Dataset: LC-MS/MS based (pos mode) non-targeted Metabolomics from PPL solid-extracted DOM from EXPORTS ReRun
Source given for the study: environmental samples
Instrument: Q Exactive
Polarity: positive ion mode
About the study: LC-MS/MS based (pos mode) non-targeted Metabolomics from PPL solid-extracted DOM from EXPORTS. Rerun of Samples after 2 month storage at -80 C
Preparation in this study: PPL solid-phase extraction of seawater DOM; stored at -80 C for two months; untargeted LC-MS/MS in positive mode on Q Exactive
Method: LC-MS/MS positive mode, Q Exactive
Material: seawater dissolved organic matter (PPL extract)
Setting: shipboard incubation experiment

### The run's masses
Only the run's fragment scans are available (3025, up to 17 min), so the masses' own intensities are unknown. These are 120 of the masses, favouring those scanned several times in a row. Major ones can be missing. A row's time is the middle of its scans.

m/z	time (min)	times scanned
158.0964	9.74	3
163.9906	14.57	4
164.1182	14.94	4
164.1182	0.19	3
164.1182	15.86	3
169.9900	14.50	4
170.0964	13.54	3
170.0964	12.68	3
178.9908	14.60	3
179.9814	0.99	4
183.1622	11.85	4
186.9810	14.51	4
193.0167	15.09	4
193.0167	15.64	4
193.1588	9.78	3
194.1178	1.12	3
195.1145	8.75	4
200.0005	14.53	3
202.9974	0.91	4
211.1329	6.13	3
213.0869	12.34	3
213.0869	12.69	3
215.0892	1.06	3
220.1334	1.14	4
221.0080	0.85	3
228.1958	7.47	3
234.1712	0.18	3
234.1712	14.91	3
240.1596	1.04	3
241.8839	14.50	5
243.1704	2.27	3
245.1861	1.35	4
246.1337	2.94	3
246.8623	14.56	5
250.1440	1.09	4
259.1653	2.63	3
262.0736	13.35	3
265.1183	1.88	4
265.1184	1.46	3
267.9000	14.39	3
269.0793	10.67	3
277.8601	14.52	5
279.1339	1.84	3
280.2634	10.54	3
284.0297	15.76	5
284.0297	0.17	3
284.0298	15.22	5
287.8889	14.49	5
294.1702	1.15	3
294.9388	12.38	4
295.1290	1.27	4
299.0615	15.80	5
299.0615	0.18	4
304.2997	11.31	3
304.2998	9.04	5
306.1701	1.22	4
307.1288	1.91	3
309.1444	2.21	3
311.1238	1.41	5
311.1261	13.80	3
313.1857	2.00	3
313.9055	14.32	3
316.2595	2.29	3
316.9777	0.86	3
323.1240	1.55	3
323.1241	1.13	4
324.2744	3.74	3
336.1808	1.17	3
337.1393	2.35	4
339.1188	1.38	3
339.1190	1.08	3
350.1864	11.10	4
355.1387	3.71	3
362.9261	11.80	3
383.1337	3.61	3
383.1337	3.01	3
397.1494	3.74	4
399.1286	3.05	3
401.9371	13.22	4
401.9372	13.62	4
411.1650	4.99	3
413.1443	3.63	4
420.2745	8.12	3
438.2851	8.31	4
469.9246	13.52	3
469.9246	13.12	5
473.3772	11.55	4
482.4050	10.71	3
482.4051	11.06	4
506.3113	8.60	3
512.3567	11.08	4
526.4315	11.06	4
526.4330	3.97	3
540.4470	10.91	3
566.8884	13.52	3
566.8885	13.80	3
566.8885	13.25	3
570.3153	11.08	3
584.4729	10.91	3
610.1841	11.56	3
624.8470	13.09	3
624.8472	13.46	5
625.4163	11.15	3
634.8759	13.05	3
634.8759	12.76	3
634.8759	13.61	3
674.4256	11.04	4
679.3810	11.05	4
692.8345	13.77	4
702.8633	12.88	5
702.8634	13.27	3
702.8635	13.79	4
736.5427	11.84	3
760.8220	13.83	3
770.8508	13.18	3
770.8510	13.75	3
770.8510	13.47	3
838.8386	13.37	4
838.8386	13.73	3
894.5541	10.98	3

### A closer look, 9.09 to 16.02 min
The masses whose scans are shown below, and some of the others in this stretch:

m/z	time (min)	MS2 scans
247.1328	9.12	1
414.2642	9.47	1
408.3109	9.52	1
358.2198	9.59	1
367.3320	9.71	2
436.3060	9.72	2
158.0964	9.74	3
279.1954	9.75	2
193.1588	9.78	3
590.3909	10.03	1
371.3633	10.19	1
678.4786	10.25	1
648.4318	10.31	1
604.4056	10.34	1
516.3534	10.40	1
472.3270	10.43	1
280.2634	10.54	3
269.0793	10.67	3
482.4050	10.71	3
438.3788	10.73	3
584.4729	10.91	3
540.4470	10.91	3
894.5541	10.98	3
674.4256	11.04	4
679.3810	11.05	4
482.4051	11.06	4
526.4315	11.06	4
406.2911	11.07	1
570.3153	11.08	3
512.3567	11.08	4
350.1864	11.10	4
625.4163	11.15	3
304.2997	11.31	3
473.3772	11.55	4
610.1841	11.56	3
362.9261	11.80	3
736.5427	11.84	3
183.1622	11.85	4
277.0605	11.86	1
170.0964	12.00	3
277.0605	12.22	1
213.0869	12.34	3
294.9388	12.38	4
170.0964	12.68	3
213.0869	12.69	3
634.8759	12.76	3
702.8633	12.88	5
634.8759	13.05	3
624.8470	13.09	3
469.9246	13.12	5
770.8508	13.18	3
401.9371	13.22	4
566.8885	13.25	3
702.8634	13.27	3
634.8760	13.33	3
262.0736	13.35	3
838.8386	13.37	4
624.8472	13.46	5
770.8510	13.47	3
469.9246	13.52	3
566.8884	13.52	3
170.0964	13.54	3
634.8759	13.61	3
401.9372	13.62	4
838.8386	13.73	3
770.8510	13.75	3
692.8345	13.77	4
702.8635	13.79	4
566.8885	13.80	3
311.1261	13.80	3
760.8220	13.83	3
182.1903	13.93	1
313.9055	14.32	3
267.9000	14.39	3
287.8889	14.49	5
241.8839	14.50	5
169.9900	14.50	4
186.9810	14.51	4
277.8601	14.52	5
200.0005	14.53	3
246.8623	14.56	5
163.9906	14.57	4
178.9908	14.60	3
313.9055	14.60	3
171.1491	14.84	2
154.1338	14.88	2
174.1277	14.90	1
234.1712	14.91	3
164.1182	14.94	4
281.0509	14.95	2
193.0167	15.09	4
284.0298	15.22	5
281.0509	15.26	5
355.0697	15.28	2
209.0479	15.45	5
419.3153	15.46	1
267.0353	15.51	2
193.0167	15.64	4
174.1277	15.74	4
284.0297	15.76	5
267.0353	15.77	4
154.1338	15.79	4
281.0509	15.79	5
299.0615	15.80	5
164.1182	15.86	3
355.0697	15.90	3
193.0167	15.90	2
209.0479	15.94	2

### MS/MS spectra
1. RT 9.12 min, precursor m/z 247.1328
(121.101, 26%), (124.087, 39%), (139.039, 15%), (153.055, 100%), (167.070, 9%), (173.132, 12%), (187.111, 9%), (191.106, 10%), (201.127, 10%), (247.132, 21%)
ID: Ion formula C15H19O3+; adduct and structure open. (p = 1.00).
Peak formulas, by exact mass:
- m/z 121.101 C9H13+
- m/z 139.039 C7H7O3+
- m/z 153.055 C8H9O3+ loss of C7H10
- m/z 167.070 C9H11O3+ loss of C6H8
- m/z 173.132 C13H17+ loss of C2H2O3
- m/z 191.106 C12H15O2+ loss of C3H4O
- m/z 201.127 C14H17O+ loss of CH2O2
- m/z 247.132 C15H19O3+ precursor

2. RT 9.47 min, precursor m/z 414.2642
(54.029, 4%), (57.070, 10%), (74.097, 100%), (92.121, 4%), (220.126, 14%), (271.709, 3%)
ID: Low-mass fragments fit 74.097 C4H12N+, 57.070 C4H9+.

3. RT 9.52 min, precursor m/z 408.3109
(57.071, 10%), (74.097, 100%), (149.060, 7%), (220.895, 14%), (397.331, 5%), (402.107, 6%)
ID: Ion formula C24H42NO4+; adduct and structure open. (p = 0.99).
Peak formulas, by exact mass:
- m/z 57.071 C4H9+
- m/z 149.060 C9H9O2+

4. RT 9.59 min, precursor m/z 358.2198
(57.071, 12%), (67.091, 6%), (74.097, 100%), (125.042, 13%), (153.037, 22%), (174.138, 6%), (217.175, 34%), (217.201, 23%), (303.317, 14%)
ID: Losses from the precursor: C2H8NO4P to 217.201. Low-mass fragments fit 74.097 C4H12N+.

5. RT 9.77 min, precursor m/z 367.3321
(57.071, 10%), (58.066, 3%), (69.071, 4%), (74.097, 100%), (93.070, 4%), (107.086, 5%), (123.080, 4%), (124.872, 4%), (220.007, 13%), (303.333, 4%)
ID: Ion formula C22H43N2O2+; adduct and structure open. (p = 0.94).
Peak formulas, by exact mass:
- m/z 57.071 C4H9+
- m/z 69.071 C5H9+
- m/z 74.097 C4H12N+
- m/z 93.070 C7H9+
- m/z 107.086 C8H11+

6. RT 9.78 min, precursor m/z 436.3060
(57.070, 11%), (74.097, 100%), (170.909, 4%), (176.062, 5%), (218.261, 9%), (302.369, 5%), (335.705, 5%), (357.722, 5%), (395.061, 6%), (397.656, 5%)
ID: Tentative composition C25H42NO5+. Another ion of the same compound would help confirm this. (p = 0.80).
Peak formulas, by exact mass:
- m/z 57.070 C4H9+

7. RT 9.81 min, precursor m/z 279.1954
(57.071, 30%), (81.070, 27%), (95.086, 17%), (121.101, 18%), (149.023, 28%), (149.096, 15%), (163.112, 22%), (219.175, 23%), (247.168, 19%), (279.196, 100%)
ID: Ion formula C17H27O3+; adduct and structure open. (p = 0.99).
Peak formulas, by exact mass:
- m/z 57.071 C4H9+
- m/z 81.070 C6H9+
- m/z 95.086 C7H11+
- m/z 121.101 C9H13+
- m/z 149.096 C10H13O+
- m/z 163.112 C11H15O+
- m/z 219.175 C15H23O+ loss of C2H4O2
- m/z 279.196 C17H27O3+ precursor

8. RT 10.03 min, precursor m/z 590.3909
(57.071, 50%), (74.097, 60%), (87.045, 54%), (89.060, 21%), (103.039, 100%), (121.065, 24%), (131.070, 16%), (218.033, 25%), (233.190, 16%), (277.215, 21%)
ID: Ion formula C30H56NO10+; adduct and structure open. (p = 0.95).
Peak formulas, by exact mass:
- m/z 57.071 C4H9+
- m/z 87.045 C4H7O2+
- m/z 89.060 C4H9O2+
- m/z 103.039 C4H7O3+
- m/z 121.065 C8H9O+
- m/z 131.070 C6H11O3+
- m/z 233.190 C16H25O+

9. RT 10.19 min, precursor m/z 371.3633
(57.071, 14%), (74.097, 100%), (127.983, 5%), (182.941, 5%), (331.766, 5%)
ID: Ion formula C22H47N2O2+; adduct and structure open. (p = 0.96).
Peak formulas, by exact mass:
- m/z 57.071 C4H9+
- m/z 74.097 C4H12N+

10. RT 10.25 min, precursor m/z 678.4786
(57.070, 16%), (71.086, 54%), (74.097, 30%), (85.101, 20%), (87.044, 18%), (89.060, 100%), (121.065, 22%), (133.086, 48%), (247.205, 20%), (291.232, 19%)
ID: Ion formula C35H68NO11+; adduct and structure open. (p = 0.99). Class: Phenol ethers.
Peak formulas, by exact mass:
- m/z 57.070 C4H9+
- m/z 71.086 C5H11+
- m/z 85.101 C6H13+
- m/z 87.044 C4H7O2+
- m/z 89.060 C4H9O2+
- m/z 121.065 C8H9O+
- m/z 133.086 C6H13O3+
- m/z 291.232 C19H31O2+

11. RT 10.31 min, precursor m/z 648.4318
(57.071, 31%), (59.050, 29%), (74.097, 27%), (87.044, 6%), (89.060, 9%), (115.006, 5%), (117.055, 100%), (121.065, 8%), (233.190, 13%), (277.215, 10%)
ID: Ion formula C33H62NO11+; adduct and structure open. (p = 1.00). Class: Benzene and substituted derivatives.
Peak formulas, by exact mass:
- m/z 57.071 C4H9+
- m/z 59.050 C3H7O+
- m/z 87.044 C4H7O2+
- m/z 89.060 C4H9O2+
- m/z 117.055 C5H9O3+
- m/z 121.065 C8H9O+

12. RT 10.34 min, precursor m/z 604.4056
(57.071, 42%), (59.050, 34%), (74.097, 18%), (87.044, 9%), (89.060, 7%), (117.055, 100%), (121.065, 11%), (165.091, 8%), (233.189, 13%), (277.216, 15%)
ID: C31H58NO10+; most likely C31H54O10 as [M+NH4]+. No structure assigned. (p = 0.97).
Possible structures for C31H54O10 [M+NH4]+ (probability):
- COC(=O)COCCOCCOCCOCCOCCOCCOCCOc1ccc(C(C)(C)CC(C)(C)C)cc1 (in silico), p=0.17
- CCCCCCCCc1ccc(OCCOCCOCCOCCOCCOCCOCCOCC(=O)OC)cc1, p=0.10
- not listed, p=0.73
Peak formulas, by exact mass:
- m/z 57.071 C4H9+
- m/z 59.050 C3H7O+
- m/z 87.044 C4H7O2+
- m/z 89.060 C4H9O2+
- m/z 117.055 C5H9O3+
- m/z 121.065 C8H9O+
- m/z 165.091 C10H13O2+

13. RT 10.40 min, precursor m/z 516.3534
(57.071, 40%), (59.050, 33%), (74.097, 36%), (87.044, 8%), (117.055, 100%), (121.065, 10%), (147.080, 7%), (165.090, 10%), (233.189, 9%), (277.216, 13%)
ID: Ion formula C27H50NO8+; adduct and structure open. (p = 0.99).
Peak formulas, by exact mass:
- m/z 57.071 C4H9+
- m/z 59.050 C3H7O+
- m/z 87.044 C4H7O2+
- m/z 117.055 C5H9O3+
- m/z 121.065 C8H9O+
- m/z 147.080 C10H11O+

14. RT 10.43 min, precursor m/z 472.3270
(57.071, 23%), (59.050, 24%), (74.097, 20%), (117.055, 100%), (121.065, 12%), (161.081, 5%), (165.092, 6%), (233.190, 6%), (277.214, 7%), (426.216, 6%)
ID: Ion formula C25H46NO7+; adduct and structure open. (p = 0.98). Class: Benzene and substituted derivatives.
Peak formulas, by exact mass:
- m/z 57.071 C4H9+
- m/z 59.050 C3H7O+
- m/z 117.055 C5H9O3+
- m/z 121.065 C8H9O+
- m/z 161.081 C7H13O4+
- m/z 165.092 C10H13O2+
- m/z 233.190 C16H25O+

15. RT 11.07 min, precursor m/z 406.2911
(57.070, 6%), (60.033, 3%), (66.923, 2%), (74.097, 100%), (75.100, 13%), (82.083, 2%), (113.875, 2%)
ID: Low-mass fragments fit 74.097 C4H12N+, 57.070 C4H9+.

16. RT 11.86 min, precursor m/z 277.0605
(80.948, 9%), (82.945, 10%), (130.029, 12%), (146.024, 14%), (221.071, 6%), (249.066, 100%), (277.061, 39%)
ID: Tentative composition C16H9N2O3+. (p = 0.80).
Peak formulas, by exact mass:
- m/z 221.071 C14H9N2O+ loss of C2O2
- m/z 249.066 C15H9N2O2+ loss of CO
- m/z 277.061 C16H9N2O3+ precursor

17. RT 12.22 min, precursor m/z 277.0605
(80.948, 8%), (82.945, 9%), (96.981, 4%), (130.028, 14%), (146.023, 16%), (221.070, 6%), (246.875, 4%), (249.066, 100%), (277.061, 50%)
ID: Tentative composition C16H9N2O3+. (p = 0.80).
Peak formulas, by exact mass:
- m/z 249.066 C15H9N2O2+ loss of CO
- m/z 277.061 C16H9N2O3+ precursor

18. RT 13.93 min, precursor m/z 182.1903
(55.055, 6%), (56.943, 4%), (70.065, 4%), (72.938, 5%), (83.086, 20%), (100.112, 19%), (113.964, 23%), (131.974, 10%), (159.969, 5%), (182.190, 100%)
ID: Tentative composition C12H24N+. (p = 0.80).
Peak formulas, by exact mass:
- m/z 55.055 C4H7+
- m/z 70.065 C4H8N+
- m/z 83.086 C6H11+ loss of C6H13N
- m/z 100.112 C6H14N+ loss of C6H10
- m/z 182.190 C12H24N+ precursor

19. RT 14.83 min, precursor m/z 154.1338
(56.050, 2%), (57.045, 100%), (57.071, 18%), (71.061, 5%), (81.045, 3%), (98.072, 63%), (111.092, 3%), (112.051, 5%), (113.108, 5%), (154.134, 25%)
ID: C8H16N3+; most likely C8H15N3 as [M+H]+. No structure assigned. (p = 0.88).
Peak formulas, by exact mass:
- m/z 57.045 C2H5N2+ loss of C6H11N
- m/z 57.071 C4H9+ loss of C4H7N3
- m/z 71.061 C3H7N2+ loss of C5H9N
- m/z 98.072 C4H8N3+ loss of C4H8
- m/z 113.108 C6H13N2+ loss of C2H3N
- m/z 154.134 C8H16N3+ precursor

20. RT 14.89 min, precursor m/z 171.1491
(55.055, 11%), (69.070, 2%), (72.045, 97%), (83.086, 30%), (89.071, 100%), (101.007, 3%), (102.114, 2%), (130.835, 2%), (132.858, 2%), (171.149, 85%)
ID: C9H19N2O+; most likely C9H18N2O as [M+H]+. No structure assigned. (p = 0.90).
Possible structures for C9H18N2O [M+H]+ (probability):
- 3-Cyclohexyl-1,1-dimethylurea, CN(C)C(=O)NC1CCCCC1, p=0.19
- not listed, p=0.81
Peak formulas, by exact mass:
- m/z 55.055 C4H7+
- m/z 72.045 C3H6NO+ loss of C6H13N
- m/z 83.086 C6H11+ loss of C3H8N2O
- m/z 89.071 C3H9N2O+ loss of C6H10
- m/z 171.149 C9H19N2O+ precursor

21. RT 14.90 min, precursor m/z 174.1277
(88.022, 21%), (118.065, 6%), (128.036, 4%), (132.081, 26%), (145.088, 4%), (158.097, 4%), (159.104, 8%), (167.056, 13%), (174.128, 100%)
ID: Likely 2,2,4-Trimethyl-1,2-dihydroquinoline, CC1=CC(C)(C)Nc2ccccc21 (C12H15N, [M+H]+). (p = 0.71).
Possible structures for C12H15N [M+H]+ (probability):
- 2,2,4-Trimethyl-1,2-dihydroquinoline, CC1=CC(C)(C)Nc2ccccc21, p=0.71
- not listed, p=0.29
Peak formulas, by exact mass:
- m/z 118.065 C8H8N+ loss of C4H8
- m/z 132.081 C9H10N+ loss of C3H6
- m/z 145.088 C10H11N+•
- m/z 158.097 C11H12N+ loss of CH4
- m/z 159.104 C11H13N+•
- m/z 174.128 C12H16N+ precursor

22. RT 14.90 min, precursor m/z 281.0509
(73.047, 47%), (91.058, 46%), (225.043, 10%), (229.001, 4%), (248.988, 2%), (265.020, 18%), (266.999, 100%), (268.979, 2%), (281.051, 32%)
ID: Likely siloxane background ion. (p = 0.95)

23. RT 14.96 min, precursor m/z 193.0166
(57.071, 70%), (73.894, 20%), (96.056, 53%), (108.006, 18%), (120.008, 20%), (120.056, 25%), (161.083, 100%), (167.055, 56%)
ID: Likely siloxane background ion. This scan alone may not settle the call. (p = 0.93)

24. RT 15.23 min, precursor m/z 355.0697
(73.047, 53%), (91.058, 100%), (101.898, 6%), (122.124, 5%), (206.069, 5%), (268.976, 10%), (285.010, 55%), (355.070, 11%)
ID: Likely siloxane background ion. (p = 0.95)

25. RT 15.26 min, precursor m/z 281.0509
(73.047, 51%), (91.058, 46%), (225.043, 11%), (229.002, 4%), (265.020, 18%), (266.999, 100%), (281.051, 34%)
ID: Likely siloxane background ion. (p = 0.95)

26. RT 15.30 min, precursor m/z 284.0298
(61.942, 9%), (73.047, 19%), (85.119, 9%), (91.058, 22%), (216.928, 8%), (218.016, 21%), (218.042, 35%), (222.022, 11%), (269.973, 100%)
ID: Likely inorganic or metal-containing ion. This scan alone may not settle the call. (p = 0.78)

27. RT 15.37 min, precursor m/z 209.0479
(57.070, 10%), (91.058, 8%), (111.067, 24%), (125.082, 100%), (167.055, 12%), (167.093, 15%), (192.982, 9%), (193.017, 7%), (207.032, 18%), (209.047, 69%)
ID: Low-mass fragments fit 111.067 C4H7N4+, 57.070 C4H9+.

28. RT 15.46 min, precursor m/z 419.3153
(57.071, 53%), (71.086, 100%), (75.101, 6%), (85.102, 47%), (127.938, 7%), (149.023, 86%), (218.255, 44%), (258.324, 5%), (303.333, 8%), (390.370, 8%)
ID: C26H43O4+; most likely C26H42O4 as [M+H]+. No structure assigned. (p = 0.95). Class: Benzene and substituted derivatives.
Peak formulas, by exact mass:
- m/z 57.071 C4H9+
- m/z 71.086 C5H11+
- m/z 85.102 C6H13+
- m/z 149.023 C8H5O3+

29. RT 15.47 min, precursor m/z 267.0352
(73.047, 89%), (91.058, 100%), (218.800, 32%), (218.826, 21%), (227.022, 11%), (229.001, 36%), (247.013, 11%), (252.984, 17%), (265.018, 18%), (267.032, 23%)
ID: Likely iron adduct ion: FeC8H19O4S+. This scan alone may not settle the call. (p = 0.83)

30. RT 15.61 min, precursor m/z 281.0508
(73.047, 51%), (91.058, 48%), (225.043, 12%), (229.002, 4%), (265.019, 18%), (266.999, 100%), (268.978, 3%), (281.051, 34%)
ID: Likely siloxane background ion. (p = 0.95)

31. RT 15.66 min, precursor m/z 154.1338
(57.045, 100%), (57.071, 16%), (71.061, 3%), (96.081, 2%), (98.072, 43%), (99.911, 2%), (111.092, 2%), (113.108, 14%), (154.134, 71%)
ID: C8H16N3+; most likely C8H15N3 as [M+H]+. No structure assigned. (p = 0.90).
Peak formulas, by exact mass:
- m/z 57.045 C2H5N2+ loss of C6H11N
- m/z 57.071 C4H9+ loss of C4H7N3
- m/z 98.072 C4H8N3+ loss of C4H8
- m/z 113.108 C6H13N2+ loss of C2H3N
- m/z 154.134 C8H16N3+ precursor

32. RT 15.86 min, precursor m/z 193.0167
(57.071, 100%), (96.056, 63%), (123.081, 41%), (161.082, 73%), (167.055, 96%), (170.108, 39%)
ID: Likely magnesium adduct ion: MgC8H9O2S+. This scan alone may not settle the call. (p = 0.92)

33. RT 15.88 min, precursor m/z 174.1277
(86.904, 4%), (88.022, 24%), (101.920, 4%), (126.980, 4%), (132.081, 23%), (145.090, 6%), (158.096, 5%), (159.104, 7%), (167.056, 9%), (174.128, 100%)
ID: Ion formula C12H16N+; adduct and structure open. This scan alone may not settle the call.

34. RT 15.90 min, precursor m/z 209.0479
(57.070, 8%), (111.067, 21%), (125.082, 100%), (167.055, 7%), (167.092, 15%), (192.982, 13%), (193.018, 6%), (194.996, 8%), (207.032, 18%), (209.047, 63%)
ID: Low-mass fragments fit 111.067 C4H7N4+, 57.070 C4H9+.

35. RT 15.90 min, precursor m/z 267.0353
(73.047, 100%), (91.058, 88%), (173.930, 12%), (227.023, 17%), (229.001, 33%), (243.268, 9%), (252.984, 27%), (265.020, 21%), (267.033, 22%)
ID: Likely iron adduct ion: FeC8H19O4S+. This scan alone may not settle the call. (p = 0.83)

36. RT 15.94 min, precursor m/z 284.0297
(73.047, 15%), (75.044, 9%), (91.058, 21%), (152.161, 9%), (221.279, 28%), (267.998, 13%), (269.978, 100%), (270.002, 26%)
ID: Likely inorganic or metal-containing ion. This scan alone may not settle the call. (p = 0.78)

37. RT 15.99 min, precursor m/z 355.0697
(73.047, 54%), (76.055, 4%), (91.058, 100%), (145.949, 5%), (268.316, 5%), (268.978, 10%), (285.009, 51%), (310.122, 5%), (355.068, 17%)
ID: Likely siloxane background ion. (p = 0.95)

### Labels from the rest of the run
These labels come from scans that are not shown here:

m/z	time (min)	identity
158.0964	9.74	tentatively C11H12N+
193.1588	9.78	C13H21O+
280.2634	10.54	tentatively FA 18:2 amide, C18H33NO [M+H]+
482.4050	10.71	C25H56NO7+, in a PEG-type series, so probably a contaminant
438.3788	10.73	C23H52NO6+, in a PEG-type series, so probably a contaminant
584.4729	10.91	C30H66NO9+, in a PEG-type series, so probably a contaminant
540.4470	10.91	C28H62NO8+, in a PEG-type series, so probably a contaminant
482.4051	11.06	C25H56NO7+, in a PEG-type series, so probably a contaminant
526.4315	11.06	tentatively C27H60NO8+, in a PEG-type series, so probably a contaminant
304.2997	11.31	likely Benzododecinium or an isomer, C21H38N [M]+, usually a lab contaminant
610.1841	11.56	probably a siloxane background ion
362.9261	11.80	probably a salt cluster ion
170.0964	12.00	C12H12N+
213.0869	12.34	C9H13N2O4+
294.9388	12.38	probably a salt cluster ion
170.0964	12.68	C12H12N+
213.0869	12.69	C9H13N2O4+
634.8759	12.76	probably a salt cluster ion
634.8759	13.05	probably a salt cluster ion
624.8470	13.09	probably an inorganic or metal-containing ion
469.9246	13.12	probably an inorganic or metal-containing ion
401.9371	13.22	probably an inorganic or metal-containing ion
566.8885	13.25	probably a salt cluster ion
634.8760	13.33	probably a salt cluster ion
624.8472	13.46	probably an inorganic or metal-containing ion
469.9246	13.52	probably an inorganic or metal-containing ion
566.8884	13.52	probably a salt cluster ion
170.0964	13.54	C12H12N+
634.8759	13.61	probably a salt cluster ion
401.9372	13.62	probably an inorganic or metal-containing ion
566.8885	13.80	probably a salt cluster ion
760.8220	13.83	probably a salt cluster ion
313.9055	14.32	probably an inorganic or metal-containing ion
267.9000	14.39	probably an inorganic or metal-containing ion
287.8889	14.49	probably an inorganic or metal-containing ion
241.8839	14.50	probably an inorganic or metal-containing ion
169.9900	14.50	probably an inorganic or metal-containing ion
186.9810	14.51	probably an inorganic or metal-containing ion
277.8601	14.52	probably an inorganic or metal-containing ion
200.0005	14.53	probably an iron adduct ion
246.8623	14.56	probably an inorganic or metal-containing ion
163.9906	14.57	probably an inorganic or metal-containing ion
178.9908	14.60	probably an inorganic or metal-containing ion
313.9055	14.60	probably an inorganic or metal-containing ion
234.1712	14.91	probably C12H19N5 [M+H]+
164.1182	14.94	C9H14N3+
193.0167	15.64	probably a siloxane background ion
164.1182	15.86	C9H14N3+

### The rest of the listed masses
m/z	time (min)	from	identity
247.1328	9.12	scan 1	C15H19O3+
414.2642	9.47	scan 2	unknown
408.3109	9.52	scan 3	C24H42NO4+
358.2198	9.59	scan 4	unknown
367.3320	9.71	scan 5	C22H43N2O2+
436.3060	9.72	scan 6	tentatively C25H42NO5+
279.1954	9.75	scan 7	C17H27O3+
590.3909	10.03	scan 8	C30H56NO10+
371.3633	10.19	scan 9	C22H47N2O2+
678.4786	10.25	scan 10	C35H68NO11+
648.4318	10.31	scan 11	C33H62NO11+
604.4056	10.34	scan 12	probably C31H54O10 [M+NH4]+
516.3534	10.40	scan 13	C27H50NO8+
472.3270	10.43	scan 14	C25H46NO7+
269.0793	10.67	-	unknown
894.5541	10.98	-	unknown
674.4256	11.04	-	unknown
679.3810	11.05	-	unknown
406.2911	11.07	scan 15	unknown
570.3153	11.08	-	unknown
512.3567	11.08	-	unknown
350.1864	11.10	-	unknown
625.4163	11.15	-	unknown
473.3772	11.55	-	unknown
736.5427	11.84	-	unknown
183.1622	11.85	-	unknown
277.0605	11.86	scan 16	tentatively C16H9N2O3+
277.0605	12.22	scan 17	tentatively C16H9N2O3+
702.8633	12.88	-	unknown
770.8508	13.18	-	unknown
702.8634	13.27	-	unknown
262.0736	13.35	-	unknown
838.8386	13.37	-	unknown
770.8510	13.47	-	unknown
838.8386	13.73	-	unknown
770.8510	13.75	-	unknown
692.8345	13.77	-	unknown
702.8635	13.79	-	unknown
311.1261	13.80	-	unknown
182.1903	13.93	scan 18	tentatively C12H24N+
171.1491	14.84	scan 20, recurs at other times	probably C9H18N2O [M+H]+ (perhaps background, or a peak's tail)
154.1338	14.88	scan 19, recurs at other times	probably C8H15N3 [M+H]+ (perhaps background, or a peak's tail)
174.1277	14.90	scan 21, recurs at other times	likely 2,2,4-Trimethyl-1,2-dihydroquinoline, C12H15N [M+H]+, usually a lab contaminant (perhaps background, or a peak's tail)
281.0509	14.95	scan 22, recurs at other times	probably a siloxane background ion (perhaps background, or a peak's tail)
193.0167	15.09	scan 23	probably a siloxane background ion
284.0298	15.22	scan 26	probably an inorganic or metal-containing ion
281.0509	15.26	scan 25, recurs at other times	probably a siloxane background ion (perhaps background, or a peak's tail)
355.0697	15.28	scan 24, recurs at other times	probably a siloxane background ion (perhaps background, or a peak's tail)
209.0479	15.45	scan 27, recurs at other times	unknown (perhaps background, or a peak's tail)
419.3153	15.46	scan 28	probably C26H42O4 [M+H]+
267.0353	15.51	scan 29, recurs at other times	probably an iron adduct ion (perhaps background, or a peak's tail)
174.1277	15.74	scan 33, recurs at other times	probably C12H16N+ (perhaps background, or a peak's tail)
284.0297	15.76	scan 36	probably an inorganic or metal-containing ion
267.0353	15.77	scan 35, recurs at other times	probably an iron adduct ion (perhaps background, or a peak's tail)
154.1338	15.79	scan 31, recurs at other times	probably C8H15N3 [M+H]+ (perhaps background, or a peak's tail)
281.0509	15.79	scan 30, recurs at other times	probably a siloxane background ion (perhaps background, or a peak's tail)
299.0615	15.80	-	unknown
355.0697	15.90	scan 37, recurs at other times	probably a siloxane background ion (perhaps background, or a peak's tail)
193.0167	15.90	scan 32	probably a magnesium adduct ion
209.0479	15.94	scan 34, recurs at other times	unknown (perhaps background, or a peak's tail)